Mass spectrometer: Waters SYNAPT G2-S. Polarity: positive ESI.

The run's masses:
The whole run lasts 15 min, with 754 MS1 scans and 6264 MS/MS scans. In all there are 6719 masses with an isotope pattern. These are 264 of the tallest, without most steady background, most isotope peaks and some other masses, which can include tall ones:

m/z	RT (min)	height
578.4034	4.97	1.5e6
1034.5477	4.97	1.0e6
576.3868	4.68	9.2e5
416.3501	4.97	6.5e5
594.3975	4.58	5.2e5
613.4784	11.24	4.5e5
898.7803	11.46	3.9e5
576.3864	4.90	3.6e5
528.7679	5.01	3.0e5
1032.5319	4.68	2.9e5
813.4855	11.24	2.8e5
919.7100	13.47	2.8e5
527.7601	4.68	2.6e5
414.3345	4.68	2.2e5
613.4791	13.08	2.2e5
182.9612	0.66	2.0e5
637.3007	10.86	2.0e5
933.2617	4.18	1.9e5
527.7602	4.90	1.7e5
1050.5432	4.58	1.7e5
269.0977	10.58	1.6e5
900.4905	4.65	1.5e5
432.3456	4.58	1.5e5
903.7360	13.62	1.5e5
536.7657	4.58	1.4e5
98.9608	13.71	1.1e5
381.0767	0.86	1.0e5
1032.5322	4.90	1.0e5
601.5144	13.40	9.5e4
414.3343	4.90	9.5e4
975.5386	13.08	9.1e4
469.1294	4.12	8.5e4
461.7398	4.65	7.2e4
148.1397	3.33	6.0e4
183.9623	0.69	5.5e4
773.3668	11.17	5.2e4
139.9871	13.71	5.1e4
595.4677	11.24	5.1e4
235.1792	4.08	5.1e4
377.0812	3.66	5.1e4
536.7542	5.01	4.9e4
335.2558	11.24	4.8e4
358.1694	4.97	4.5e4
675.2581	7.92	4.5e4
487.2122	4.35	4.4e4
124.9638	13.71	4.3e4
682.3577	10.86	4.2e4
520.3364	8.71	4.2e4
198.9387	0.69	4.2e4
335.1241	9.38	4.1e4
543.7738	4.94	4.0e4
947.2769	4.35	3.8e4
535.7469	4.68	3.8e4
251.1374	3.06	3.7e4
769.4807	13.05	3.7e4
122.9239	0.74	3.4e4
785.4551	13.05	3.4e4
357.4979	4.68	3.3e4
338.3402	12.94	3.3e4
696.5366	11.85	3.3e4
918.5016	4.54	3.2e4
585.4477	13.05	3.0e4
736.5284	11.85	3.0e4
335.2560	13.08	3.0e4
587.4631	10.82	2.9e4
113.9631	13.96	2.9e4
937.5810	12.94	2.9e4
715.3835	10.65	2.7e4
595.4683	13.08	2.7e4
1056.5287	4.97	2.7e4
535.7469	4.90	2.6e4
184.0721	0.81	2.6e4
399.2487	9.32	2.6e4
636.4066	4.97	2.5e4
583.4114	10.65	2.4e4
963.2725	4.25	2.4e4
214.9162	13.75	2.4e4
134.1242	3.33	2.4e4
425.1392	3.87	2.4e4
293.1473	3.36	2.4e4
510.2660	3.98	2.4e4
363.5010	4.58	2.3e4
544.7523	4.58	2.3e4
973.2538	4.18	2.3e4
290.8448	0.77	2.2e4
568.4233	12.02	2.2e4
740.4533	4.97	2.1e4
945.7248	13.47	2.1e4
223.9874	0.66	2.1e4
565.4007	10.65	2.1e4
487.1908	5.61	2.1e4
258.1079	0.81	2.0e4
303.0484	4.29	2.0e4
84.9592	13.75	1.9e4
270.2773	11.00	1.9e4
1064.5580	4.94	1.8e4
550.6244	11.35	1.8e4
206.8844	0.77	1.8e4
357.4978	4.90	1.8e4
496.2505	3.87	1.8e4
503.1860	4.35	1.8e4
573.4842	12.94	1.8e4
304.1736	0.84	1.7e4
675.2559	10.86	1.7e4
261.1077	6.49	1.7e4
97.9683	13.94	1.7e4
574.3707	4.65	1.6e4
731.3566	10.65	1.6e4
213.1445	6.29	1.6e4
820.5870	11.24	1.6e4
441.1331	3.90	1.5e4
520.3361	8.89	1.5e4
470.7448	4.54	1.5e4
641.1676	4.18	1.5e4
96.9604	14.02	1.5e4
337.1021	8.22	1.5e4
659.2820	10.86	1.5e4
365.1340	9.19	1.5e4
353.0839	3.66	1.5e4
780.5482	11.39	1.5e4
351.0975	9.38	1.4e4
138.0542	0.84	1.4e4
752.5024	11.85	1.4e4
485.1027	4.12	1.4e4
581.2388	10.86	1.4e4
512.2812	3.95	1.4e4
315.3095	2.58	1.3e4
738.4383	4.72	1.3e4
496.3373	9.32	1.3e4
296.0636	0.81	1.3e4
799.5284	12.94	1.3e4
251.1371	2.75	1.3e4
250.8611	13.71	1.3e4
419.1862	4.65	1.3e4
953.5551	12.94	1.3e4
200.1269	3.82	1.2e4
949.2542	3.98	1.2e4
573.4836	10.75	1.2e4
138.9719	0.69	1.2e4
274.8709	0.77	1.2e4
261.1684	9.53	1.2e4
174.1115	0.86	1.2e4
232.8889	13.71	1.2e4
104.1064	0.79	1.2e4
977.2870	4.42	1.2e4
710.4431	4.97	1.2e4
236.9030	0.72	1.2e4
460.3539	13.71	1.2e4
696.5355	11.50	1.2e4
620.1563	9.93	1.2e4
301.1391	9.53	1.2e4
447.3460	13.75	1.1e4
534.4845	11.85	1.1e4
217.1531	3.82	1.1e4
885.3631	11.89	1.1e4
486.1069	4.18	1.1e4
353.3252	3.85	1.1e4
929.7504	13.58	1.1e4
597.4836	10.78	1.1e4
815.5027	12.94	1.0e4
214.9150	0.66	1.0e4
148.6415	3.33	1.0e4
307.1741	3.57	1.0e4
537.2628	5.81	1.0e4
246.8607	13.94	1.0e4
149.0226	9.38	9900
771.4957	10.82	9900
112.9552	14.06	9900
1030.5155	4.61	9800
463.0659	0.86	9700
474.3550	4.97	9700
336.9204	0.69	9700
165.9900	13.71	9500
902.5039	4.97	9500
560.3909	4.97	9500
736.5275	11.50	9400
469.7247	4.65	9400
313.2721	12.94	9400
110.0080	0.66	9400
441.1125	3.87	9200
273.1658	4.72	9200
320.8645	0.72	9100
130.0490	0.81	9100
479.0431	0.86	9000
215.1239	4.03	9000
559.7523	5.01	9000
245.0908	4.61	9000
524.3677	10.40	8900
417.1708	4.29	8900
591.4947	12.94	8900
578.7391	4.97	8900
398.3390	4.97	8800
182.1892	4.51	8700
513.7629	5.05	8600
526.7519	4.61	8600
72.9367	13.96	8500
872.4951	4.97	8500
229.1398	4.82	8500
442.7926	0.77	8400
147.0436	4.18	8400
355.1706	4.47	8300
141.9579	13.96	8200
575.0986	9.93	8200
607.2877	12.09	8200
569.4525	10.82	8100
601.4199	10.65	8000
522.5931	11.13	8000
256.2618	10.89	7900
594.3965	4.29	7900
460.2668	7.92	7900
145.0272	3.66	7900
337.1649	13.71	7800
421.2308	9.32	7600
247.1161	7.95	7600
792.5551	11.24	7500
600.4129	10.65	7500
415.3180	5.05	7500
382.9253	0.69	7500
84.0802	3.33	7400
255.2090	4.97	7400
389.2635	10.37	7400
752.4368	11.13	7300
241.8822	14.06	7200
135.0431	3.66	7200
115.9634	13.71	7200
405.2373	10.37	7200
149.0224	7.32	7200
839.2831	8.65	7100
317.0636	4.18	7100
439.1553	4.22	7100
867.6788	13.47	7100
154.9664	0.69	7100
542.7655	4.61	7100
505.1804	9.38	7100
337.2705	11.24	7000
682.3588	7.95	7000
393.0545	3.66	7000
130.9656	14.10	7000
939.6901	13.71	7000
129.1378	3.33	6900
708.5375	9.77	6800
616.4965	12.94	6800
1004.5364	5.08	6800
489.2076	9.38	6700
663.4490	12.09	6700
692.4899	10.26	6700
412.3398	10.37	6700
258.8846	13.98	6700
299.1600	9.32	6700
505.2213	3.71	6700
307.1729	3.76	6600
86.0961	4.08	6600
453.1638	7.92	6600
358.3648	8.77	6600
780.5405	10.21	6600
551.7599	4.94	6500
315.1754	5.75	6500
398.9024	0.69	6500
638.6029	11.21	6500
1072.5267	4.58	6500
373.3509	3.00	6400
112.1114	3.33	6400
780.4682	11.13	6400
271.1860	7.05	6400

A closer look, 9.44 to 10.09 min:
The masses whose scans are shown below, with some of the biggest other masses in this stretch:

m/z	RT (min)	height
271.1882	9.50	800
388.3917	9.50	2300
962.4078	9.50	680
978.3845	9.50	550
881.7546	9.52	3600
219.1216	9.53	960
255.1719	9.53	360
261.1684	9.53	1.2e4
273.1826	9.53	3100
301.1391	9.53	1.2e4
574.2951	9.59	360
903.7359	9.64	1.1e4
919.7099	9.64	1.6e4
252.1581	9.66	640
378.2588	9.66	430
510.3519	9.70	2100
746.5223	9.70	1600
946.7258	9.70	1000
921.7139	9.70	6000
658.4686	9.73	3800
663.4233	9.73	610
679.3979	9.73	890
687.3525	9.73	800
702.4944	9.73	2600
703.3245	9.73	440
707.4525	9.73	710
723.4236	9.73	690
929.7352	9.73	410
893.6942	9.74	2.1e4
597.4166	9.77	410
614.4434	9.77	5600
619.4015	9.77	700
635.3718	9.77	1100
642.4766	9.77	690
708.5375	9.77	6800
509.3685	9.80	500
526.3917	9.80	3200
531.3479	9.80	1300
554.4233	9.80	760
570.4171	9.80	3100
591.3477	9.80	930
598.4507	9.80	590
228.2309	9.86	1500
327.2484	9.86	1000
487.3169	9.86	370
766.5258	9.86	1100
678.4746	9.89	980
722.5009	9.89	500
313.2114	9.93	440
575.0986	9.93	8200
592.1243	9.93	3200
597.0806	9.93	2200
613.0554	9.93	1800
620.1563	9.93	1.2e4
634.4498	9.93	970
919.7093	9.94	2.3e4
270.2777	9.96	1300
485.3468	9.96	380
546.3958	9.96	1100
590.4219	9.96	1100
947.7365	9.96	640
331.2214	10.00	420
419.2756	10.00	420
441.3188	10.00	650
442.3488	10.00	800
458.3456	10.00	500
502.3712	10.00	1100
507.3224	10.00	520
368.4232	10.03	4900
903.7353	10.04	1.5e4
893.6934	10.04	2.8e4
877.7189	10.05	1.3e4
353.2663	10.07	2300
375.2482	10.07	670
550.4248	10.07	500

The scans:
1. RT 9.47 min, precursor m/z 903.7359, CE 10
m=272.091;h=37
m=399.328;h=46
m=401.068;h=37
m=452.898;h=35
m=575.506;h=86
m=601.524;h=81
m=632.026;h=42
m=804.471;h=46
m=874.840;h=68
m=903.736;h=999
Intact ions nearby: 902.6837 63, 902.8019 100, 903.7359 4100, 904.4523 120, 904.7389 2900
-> Ion formula probably C59H99O6+. A better scan would help confirm this.

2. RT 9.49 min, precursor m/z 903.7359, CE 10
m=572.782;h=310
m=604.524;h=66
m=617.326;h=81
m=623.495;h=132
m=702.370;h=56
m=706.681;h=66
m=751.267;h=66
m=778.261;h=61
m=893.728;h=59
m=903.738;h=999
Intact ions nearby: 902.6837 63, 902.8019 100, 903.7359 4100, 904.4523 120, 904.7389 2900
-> Ion formula probably C59H99O6+. A better scan would help confirm this.

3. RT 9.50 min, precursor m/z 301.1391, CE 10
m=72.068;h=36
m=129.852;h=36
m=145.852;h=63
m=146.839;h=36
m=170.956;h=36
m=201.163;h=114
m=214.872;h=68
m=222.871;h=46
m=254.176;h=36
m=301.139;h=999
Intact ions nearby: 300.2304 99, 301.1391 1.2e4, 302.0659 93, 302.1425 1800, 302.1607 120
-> [M+Na]+ of C16H22O4; a weak lead is Dibutyl phthalate, CCCCOC(=O)c1ccccc1C(=O)OCCCC or something close to it.

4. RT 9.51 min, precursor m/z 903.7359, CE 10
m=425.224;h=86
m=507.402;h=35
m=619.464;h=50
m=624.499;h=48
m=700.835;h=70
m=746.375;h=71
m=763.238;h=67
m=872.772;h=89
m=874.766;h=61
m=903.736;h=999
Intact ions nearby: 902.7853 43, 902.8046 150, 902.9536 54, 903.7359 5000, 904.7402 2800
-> Ion formula probably C59H99O6+. A better scan would help confirm this.

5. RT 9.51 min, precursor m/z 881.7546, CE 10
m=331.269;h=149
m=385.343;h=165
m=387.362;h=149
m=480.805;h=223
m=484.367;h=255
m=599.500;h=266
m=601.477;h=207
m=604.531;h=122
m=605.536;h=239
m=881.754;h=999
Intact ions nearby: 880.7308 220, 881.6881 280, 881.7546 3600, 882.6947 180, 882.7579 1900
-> Ion formula probably C57H101O6+.

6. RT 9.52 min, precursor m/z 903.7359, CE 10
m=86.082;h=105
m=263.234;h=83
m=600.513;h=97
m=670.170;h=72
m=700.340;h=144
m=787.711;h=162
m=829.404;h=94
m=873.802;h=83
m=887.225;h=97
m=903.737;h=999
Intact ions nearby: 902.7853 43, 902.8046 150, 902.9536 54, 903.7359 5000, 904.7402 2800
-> Ion formula C57H100NaO6+; adduct and structure open. Another ion of the same compound would help confirm this.

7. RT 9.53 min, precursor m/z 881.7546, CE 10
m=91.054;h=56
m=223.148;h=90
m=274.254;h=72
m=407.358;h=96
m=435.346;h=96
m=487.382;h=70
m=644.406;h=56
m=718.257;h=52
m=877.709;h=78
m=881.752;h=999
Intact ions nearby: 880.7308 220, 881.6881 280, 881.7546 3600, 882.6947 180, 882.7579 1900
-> Ion formula probably C57H101O6+. A better scan would help confirm this.

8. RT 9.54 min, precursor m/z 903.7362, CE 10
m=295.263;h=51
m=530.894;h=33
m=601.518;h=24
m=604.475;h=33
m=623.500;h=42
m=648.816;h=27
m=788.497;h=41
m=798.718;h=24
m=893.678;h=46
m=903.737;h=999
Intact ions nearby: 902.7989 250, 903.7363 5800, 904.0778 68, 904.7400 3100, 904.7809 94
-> Ion formula C57H100NaO6+; adduct and structure open. Another ion of the same compound would help confirm this.

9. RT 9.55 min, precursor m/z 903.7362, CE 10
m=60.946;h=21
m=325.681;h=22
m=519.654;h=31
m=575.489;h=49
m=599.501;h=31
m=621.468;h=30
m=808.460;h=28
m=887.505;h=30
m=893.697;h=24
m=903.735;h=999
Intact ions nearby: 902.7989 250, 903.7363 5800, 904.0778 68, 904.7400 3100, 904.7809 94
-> Ion formula probably C59H99O6+. A better scan would help confirm this.

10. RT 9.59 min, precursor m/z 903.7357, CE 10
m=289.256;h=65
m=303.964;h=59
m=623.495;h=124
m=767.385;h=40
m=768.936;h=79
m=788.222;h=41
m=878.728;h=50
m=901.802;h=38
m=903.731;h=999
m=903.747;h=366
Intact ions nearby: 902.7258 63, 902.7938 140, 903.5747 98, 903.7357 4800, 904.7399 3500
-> Ion formula C57H100NaO6+; adduct and structure open. Another ion of the same compound would help confirm this.

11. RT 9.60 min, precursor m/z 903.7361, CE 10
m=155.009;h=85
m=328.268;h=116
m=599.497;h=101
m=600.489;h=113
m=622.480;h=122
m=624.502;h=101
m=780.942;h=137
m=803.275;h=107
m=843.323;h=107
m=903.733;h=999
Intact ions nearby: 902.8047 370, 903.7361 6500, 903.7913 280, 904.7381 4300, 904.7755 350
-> Ion formula C57H100NaO6+; adduct and structure open. Another ion of the same compound would help confirm this.

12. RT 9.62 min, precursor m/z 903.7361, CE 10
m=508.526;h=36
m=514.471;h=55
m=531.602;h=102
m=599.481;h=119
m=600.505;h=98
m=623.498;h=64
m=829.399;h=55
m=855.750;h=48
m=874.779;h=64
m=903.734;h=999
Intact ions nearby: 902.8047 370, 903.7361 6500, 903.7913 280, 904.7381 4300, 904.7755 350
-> Ion formula C57H100NaO6+; adduct and structure open. Another ion of the same compound would help confirm this.

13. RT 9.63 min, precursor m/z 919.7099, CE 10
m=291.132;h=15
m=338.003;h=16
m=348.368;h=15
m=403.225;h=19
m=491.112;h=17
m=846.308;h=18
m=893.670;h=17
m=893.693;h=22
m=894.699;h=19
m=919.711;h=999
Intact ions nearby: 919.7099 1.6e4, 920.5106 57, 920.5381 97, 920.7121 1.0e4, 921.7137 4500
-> Ion formula C57H100KO6+; adduct and structure open. Another ion of the same compound would help confirm this.

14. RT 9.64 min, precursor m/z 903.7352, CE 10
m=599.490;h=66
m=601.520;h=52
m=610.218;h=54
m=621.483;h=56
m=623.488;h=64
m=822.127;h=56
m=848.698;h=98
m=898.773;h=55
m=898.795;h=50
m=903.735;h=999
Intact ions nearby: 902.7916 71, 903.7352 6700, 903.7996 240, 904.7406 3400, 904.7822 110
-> Ion formula probably C59H99O6+. A better scan would help confirm this.

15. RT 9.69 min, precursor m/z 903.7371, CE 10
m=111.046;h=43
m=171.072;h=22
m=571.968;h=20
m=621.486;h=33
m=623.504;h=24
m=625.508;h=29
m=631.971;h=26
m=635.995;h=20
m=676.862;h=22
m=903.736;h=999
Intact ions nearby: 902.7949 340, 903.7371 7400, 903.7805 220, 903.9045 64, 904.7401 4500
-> Ion formula probably C59H99O6+. A better scan would help confirm this.

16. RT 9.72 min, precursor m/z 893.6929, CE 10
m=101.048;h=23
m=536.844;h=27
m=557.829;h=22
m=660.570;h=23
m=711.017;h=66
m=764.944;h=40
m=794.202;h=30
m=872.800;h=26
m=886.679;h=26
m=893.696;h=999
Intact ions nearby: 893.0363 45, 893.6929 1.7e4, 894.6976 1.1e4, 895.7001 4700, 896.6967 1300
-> Ion formula probably C55H98KO6+. Another ion of the same compound would help confirm this.

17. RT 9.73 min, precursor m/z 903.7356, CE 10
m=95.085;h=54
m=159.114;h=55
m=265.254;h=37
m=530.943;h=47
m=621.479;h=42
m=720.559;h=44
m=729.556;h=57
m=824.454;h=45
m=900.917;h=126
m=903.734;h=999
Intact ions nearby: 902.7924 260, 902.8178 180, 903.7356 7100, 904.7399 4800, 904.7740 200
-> Ion formula probably C59H99O6+. A better scan would help confirm this.

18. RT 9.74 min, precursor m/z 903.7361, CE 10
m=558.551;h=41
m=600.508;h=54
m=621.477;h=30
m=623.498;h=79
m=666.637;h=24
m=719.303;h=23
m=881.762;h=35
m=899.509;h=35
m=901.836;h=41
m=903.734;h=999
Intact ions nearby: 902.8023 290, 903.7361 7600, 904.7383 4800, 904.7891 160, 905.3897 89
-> Ion formula C57H100NaO6+; adduct and structure open. Another ion of the same compound would help confirm this.

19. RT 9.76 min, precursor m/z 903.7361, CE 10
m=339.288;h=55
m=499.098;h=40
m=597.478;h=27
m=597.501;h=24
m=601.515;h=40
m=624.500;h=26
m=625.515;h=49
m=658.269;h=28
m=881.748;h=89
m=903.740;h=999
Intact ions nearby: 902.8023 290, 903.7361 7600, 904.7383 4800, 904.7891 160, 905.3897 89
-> Ion formula C57H100NaO6+; adduct and structure open. Another ion of the same compound would help confirm this.

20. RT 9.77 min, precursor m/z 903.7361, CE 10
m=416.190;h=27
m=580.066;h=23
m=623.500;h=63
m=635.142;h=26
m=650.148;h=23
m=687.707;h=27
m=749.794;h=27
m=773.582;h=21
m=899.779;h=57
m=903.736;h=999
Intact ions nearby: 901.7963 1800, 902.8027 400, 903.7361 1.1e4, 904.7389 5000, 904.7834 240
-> Ion formula probably C57H100NaO6+. Another ion of the same compound would help confirm this.

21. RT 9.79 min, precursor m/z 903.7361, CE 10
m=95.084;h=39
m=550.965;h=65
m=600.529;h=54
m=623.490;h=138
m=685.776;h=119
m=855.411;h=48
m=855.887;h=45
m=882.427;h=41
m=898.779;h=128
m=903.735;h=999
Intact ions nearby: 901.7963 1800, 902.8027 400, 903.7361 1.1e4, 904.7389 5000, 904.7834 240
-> Ion formula probably C59H99O6+. A better scan would help confirm this.

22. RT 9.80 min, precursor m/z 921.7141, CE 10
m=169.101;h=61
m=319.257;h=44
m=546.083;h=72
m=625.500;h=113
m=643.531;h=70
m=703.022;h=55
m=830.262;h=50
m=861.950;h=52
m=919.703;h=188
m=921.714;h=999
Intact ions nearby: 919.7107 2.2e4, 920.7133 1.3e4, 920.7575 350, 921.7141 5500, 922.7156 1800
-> No confident formula. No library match.

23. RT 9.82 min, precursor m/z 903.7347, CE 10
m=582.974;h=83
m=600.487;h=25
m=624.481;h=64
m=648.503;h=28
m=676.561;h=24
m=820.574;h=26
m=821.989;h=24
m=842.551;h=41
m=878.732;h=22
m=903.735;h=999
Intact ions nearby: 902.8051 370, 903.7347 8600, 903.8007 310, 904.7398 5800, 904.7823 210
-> Ion formula probably C59H99O6+. A better scan would help confirm this.

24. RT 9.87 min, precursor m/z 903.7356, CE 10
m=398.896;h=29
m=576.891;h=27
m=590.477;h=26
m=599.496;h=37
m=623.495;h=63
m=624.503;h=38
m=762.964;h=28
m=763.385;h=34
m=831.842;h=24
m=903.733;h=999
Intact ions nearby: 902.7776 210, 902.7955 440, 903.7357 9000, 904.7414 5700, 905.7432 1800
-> Ion formula probably C57H100NaO6+. Another ion of the same compound would help confirm this.

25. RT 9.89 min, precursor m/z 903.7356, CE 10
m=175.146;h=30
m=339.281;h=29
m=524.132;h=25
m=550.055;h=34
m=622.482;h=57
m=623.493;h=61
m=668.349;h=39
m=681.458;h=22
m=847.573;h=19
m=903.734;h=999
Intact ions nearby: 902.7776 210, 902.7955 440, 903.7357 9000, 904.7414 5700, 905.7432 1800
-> Ion formula probably C57H100NaO6+. Another ion of the same compound would help confirm this.

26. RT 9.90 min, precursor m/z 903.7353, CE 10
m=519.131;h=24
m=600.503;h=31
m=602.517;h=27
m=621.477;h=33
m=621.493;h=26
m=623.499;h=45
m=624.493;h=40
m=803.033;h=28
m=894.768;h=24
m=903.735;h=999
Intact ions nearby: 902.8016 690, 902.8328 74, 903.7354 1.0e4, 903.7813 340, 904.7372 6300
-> Ion formula probably C57H100NaO6+. Another ion of the same compound would help confirm this.

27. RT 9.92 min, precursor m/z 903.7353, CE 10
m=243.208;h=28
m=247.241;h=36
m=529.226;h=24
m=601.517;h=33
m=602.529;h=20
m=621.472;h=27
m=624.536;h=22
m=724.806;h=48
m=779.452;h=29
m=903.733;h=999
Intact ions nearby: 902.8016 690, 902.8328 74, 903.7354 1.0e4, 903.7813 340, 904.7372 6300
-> Ion formula C57H100NaO6+; adduct and structure open. Another ion of the same compound would help confirm this.

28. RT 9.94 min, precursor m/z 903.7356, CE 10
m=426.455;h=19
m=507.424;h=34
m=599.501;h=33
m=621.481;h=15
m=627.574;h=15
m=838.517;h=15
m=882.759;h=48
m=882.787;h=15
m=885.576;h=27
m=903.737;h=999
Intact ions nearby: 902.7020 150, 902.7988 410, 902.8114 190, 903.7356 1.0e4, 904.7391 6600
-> Ion formula C57H100NaO6+; adduct and structure open. Another ion of the same compound would help confirm this.

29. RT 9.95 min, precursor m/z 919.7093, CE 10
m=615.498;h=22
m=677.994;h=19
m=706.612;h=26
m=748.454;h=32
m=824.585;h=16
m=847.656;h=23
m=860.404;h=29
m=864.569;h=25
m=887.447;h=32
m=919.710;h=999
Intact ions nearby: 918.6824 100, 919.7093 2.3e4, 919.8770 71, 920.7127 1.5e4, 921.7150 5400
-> Ion formula probably C57H100KO6+. Another ion of the same compound would help confirm this.

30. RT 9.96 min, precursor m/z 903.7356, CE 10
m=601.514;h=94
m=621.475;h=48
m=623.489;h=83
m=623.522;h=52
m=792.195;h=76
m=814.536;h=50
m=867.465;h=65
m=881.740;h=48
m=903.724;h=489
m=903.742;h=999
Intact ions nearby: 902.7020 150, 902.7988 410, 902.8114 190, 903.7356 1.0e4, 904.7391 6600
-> Ion formula C57H100NaO6+; adduct and structure open. Another ion of the same compound would help confirm this.

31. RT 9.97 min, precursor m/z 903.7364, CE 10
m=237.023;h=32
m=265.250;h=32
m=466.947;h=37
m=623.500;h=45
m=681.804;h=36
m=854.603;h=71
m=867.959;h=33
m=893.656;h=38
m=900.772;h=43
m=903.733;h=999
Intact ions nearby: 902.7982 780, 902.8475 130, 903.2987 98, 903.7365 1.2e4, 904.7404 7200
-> Ion formula C57H100NaO6+; adduct and structure open. Another ion of the same compound would help confirm this.

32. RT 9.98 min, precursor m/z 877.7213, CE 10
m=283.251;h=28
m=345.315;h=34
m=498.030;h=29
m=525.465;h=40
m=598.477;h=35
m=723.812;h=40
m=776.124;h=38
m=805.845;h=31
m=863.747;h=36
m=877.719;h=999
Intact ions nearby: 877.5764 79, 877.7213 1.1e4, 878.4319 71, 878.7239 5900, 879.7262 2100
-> Ion formula probably C55H98NaO6+. Another ion of the same compound would help confirm this.

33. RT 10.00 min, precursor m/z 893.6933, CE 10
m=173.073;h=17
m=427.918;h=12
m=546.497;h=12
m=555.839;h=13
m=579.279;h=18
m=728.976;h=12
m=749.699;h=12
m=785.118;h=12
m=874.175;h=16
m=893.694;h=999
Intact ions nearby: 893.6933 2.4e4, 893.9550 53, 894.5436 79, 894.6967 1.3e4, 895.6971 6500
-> Ion formula probably C55H98KO6+. Another ion of the same compound would help confirm this.

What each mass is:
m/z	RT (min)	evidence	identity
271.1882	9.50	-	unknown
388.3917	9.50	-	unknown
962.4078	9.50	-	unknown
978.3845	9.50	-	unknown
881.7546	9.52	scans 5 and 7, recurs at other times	tentatively C57H101O6+ (perhaps background, or a peak's tail)
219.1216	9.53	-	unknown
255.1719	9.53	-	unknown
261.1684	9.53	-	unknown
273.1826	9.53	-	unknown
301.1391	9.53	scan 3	tentatively Dibutyl phthalate or an isomer, C16H22O4 [M+Na]+, usually a lab contaminant
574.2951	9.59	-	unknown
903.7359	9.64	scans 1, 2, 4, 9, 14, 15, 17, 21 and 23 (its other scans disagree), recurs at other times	tentatively C59H99O6+ (perhaps background, or a peak's tail)
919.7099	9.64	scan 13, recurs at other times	probably C57H100KO6+ (perhaps background, or a peak's tail)
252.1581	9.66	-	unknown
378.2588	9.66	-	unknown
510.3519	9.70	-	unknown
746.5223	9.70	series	probably a PEG-type polymer or detergent, one of a series with steps of C2H4O
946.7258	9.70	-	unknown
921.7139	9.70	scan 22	unknown
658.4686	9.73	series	probably a PEG-type polymer or detergent, one of a series with steps of C2H4O
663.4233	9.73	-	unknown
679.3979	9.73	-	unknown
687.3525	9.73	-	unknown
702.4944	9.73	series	probably a PEG-type polymer or detergent, one of a series with steps of C2H4O
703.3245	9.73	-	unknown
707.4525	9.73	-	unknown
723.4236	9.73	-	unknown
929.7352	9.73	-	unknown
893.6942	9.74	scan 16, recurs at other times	tentatively C55H98KO6+ (perhaps background, or a peak's tail)
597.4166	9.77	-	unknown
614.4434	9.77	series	probably a PEG-type polymer or detergent, one of a series with steps of C2H4O
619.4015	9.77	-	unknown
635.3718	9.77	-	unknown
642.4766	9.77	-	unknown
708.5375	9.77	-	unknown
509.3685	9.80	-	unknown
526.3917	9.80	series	probably a PEG-type polymer or detergent, one of a series with steps of C2H4O
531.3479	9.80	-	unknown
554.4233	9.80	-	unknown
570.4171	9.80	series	probably a PEG-type polymer or detergent, one of a series with steps of C2H4O
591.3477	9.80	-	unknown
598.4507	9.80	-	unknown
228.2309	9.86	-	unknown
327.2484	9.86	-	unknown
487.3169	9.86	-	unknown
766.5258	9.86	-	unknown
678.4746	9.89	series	probably a PEG-type polymer or detergent, one of a series with steps of C2H4O
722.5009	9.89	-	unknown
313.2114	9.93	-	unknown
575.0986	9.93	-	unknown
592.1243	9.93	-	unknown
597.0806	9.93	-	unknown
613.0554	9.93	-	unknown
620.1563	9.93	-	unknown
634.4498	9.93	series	probably a PEG-type polymer or detergent, one of a series with steps of C2H4O
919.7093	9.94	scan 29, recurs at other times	tentatively C57H100KO6+ (perhaps background, or a peak's tail)
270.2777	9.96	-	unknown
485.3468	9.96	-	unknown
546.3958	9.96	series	probably a PEG-type polymer or detergent, one of a series with steps of C2H4O
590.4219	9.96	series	probably a PEG-type polymer or detergent, one of a series with steps of C2H4O
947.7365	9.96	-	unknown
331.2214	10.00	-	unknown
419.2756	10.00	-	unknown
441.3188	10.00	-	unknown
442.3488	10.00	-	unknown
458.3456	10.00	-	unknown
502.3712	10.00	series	probably a PEG-type polymer or detergent, one of a series with steps of C2H4O
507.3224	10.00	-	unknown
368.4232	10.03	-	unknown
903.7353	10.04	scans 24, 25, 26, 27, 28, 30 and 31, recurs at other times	tentatively C57H100NaO6+ (perhaps background, or a peak's tail)
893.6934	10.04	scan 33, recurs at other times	tentatively C55H98KO6+ (perhaps background, or a peak's tail)
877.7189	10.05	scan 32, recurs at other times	tentatively C55H98NaO6+ (perhaps background, or a peak's tail)
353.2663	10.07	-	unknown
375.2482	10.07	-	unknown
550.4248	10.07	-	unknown